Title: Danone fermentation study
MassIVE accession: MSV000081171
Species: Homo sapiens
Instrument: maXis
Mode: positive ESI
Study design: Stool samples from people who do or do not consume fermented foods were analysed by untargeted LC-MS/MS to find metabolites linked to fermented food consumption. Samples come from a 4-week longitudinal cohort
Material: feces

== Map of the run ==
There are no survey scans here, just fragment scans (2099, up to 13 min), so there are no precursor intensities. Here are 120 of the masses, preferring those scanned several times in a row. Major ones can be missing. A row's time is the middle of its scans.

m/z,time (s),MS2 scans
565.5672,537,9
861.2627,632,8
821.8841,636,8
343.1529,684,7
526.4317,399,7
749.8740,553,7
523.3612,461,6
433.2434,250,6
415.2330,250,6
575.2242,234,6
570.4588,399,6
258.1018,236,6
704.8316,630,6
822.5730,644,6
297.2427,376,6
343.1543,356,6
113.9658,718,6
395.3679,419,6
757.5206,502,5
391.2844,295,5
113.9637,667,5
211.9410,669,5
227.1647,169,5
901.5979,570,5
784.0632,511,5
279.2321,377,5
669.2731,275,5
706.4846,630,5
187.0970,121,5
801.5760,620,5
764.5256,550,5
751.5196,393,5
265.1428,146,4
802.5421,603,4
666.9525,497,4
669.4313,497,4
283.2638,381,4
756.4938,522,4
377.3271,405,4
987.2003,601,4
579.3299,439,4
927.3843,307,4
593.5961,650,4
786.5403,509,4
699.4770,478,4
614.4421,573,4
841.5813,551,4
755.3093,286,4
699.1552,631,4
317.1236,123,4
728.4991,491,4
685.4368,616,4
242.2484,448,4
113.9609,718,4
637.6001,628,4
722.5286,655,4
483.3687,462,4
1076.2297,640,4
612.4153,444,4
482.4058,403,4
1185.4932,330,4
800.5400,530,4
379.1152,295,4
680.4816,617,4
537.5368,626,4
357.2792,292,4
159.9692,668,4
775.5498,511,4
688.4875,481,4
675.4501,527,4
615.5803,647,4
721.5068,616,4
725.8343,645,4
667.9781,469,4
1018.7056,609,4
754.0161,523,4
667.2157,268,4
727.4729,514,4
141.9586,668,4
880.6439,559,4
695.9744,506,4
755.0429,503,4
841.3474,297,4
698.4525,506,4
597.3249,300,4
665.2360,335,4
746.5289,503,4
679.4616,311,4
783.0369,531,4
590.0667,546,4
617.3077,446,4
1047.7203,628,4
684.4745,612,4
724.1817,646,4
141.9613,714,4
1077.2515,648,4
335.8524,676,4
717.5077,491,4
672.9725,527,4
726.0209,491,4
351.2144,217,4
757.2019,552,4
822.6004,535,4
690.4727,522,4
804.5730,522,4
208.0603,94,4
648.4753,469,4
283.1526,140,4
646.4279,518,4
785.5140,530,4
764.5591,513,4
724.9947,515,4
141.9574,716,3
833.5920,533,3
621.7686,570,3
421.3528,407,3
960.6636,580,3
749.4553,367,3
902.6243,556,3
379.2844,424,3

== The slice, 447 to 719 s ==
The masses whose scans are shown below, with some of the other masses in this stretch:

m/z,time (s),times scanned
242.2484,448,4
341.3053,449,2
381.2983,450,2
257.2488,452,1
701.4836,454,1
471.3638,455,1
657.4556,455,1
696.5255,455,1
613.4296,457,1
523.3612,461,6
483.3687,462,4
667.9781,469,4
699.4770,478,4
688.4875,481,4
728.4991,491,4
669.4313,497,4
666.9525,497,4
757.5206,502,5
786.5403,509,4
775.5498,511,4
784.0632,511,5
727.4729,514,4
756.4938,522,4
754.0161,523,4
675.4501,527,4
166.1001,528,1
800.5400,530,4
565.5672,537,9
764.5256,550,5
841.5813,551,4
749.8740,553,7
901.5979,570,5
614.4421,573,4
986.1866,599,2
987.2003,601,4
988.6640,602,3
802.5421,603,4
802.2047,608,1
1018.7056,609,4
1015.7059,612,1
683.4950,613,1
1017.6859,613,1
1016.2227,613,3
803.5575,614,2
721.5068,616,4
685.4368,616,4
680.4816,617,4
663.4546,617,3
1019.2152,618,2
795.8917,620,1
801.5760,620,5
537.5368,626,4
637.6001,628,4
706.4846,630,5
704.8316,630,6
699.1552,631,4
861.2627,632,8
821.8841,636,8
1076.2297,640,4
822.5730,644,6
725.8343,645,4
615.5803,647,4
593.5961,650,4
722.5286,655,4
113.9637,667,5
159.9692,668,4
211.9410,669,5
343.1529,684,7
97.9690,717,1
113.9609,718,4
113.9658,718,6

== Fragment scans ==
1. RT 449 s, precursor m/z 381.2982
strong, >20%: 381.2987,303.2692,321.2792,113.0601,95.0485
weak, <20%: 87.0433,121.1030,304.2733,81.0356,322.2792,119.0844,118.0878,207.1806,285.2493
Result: Best ion formula, uncertain: C23H41O4+. This scan alone may not settle the call.
Chance of each structure for C23H40O4 [M+H]+: isopersin, CCCCCC=CCC=CCCCCCCCC(=O)CC(CO)OC(C)=O, p=0.04; CC(=O)OC1CCCC2(C)C(C(C)CCC3OC(C)(C)OC3(C)C)CCC12, p=0.04; COC(=O)C1(C)CCCC2(C)C3CCC(C(C)C)C(CO)C3C(CO)CC12, p=0.04; none of these, p=0.88
Peaks: 381.2987 C23H41O4+ precursor; 321.2792 C21H37O2+ (C2H4O2 lost); 303.2692 C21H35O+ (C2H6O3 lost); 113.0601 C6H9O2+; 95.0485 C6H7O+; 87.0433 C4H7O2+

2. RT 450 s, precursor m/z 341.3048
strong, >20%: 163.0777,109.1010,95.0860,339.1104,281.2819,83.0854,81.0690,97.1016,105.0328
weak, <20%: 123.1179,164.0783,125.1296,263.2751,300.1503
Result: Composition C21H41O3+; not identified further. This scan alone may not settle the call.

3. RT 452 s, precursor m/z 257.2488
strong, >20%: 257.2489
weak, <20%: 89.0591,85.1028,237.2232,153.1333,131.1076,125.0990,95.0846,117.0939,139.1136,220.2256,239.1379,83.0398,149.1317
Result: Best ion formula, uncertain: C16H33O2+.

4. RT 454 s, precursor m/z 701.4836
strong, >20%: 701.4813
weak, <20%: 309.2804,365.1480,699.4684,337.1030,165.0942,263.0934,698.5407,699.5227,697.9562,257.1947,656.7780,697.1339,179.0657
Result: Best ion formula, uncertain: C36H70NaO11+. This scan alone may not settle the call.

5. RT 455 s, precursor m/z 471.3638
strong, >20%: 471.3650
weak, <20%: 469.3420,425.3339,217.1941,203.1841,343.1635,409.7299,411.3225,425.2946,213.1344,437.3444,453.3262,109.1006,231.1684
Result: By mass alone: 109.1006 C8H13+.

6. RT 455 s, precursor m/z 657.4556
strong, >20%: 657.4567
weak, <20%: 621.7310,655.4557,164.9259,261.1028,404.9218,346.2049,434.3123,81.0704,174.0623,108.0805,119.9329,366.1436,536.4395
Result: Best ion formula, uncertain: C34H66NaO10+. Another ion of the same compound would help confirm this.

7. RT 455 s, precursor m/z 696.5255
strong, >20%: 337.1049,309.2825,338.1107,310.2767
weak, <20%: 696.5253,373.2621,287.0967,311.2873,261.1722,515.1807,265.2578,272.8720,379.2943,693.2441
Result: Best ion formula, uncertain: C36H74NO11+. This scan alone may not settle the call.

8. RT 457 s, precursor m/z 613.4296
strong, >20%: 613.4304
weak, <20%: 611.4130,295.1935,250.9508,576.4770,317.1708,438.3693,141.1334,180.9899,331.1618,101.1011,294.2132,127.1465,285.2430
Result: Best ion formula, uncertain: C32H62NaO9+. Another ion of the same compound would help confirm this.

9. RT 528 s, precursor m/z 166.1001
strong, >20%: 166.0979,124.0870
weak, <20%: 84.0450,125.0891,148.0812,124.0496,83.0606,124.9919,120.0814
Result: By mass alone: 84.0450 C4H6NO+.

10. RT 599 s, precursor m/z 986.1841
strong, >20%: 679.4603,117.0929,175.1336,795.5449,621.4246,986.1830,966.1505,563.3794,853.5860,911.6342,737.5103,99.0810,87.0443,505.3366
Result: By mass alone: 99.0810 C6H11O+, 87.0443 C4H7O2+.

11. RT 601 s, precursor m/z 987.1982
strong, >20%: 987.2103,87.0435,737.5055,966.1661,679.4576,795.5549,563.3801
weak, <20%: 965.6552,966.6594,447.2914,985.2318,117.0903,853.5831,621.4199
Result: By mass alone: 87.0435 C4H7O2+.

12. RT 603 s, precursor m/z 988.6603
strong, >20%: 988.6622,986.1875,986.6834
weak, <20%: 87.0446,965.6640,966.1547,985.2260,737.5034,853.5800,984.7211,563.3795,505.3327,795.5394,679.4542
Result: By mass alone: 87.0446 C4H7O2+.

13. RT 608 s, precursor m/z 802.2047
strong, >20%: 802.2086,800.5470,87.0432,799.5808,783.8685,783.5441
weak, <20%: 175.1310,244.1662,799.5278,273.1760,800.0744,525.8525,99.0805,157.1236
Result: By mass alone: 99.0805 C6H11O+, 87.0432 C4H7O2+.

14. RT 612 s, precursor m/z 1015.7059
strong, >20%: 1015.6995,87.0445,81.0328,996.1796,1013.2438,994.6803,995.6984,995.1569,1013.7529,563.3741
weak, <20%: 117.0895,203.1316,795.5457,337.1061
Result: Losses from the precursor: HF to 995.6984. By mass alone: 87.0445 C4H7O2+.

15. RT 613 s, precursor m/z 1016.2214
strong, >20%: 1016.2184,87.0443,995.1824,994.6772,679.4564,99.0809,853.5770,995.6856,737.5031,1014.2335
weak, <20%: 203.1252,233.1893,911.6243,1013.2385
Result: By mass alone: 99.0809 C6H11O+, 87.0443 C4H7O2+.

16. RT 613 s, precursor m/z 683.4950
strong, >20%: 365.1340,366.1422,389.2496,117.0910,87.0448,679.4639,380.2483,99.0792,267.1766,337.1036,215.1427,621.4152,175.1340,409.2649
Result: Best ion formula, uncertain: C35H71O12+.

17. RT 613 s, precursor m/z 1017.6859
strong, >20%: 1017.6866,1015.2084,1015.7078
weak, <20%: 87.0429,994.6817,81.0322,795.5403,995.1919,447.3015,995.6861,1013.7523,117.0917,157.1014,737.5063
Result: By mass alone: 157.1014 C12H13+, 117.0917 C6H13O2+.

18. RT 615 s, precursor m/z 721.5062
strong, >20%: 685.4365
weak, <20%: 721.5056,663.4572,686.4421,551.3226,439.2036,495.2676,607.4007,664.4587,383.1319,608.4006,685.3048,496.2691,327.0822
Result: Best ion formula, uncertain: C44H70N2O4P+. Another ion of the same compound would help confirm this. Some main peaks are unassigned, so the spectrum may be mixed.

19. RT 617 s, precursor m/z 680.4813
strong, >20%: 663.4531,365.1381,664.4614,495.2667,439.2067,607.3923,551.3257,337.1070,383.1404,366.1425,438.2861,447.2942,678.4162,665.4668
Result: Best ion formula, uncertain: C42H67NO4P+. This scan alone may not settle the call.

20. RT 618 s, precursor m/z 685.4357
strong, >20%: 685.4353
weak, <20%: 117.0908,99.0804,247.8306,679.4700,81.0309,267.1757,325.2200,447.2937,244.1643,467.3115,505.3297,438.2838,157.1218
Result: Best ion formula, uncertain: C42H63NaO4P+. Another ion of the same compound would help confirm this.

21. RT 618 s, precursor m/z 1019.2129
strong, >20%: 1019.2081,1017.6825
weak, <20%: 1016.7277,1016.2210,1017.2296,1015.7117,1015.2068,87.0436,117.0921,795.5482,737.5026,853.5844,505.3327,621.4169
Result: By mass alone: 87.0436 C4H7O2+.

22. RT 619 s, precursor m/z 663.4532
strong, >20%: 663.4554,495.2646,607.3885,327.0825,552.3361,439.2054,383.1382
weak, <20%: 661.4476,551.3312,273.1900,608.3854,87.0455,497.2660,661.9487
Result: Tentatively Tris(2,4-di-tert-butylphenyl)phosphate, CC(C)(C)c1ccc(OP(=O)(Oc2ccc(C(C)(C)C)cc2C(C)(C)C)Oc2ccc(C(C)(C)C)cc2C(C)(C)C)c(C(C)(C)C)c1 or a related isomer (C42H63O4P, [M+H]+).

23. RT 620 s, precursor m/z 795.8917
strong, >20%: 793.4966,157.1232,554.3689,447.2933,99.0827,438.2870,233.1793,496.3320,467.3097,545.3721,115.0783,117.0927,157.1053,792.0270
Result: By mass alone: 157.1232 C9H17O2+.

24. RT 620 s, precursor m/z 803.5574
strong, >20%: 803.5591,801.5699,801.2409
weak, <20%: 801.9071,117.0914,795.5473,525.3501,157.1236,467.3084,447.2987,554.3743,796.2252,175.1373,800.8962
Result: By mass alone: 117.0914 C6H13O2+.

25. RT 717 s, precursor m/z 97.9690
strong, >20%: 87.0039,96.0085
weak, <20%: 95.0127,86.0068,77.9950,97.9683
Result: Not annotated.

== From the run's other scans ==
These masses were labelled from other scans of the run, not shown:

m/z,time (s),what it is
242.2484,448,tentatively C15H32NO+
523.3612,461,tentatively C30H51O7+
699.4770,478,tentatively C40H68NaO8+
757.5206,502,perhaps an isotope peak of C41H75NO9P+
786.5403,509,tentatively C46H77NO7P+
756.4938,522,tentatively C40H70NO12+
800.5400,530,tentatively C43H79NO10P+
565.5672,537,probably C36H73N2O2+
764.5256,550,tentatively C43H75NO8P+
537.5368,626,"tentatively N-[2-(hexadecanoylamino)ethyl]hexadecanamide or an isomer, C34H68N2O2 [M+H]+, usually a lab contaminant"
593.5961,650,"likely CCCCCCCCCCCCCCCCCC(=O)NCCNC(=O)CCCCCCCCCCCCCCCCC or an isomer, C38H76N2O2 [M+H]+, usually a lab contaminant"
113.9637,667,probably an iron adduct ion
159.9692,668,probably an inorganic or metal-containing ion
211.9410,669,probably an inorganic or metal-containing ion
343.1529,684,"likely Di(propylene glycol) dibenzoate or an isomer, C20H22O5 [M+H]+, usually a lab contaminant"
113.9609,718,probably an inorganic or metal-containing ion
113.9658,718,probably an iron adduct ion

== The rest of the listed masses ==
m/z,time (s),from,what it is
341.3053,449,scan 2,probably C21H41O3+
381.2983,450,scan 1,tentatively C23H41O4+
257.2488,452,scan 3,tentatively C16H33O2+
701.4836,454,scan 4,tentatively C36H70NaO11+
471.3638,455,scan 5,unknown
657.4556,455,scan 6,tentatively C34H66NaO10+
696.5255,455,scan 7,tentatively C36H74NO11+
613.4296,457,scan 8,tentatively C32H62NaO9+
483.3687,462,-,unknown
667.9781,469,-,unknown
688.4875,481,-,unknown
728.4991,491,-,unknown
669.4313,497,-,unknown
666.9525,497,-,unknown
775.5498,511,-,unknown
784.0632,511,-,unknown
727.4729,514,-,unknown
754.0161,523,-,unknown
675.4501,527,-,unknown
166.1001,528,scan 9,unknown
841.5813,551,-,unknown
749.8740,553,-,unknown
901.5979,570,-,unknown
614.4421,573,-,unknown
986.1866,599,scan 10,unknown
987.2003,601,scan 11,unknown
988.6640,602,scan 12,unknown
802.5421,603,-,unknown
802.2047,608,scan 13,unknown
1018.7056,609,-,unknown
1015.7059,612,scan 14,unknown
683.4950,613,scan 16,tentatively C35H71O12+
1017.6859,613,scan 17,unknown
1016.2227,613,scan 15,unknown
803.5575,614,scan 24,unknown
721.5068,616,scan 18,tentatively C44H70N2O4P+ (the spectrum may be mixed)
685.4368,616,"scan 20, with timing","probably [M+Na]+ of the molecule that gives 663.4546 (tentatively Tris(2,4-di-tert-butylphenyl)phosphate or an isomer), usually a lab contaminant"
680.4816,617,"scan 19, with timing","probably [M+NH4]+ of the molecule that gives 663.4546 (tentatively Tris(2,4-di-tert-butylphenyl)phosphate or an isomer), usually a lab contaminant"
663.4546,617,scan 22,"tentatively Tris(2,4-di-tert-butylphenyl)phosphate or an isomer, C42H63O4P [M+H]+, usually a lab contaminant"
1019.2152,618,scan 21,unknown
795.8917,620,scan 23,unknown
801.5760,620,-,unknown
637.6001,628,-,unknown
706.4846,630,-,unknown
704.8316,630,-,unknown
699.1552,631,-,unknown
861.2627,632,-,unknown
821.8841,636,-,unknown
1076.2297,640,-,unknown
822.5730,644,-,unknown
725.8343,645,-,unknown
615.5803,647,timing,"probably [M+Na]+ of the molecule that gives 593.5961 (C38H76N2O2), usually a lab contaminant"
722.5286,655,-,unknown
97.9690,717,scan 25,unknown

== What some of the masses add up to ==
- At 617 s, 3 masses probably come from one molecule, tentatively Tris(2,4-di-tert-butylphenyl)phosphate or an isomer (C42H63O4P), usually a lab contaminant: 663.4546 [M+H]+, 685.4368 [M+Na]+ and 680.4816 [M+NH4]+.
- At 650 s, 2 masses probably come from one molecule, likely CCCCCCCCCCCCCCCCCC(=O)NCCNC(=O)CCCCCCCCCCCCCCCCC or an isomer (C38H76N2O2), usually a lab contaminant: 593.5961 [M+H]+ and 615.5803 [M+Na]+.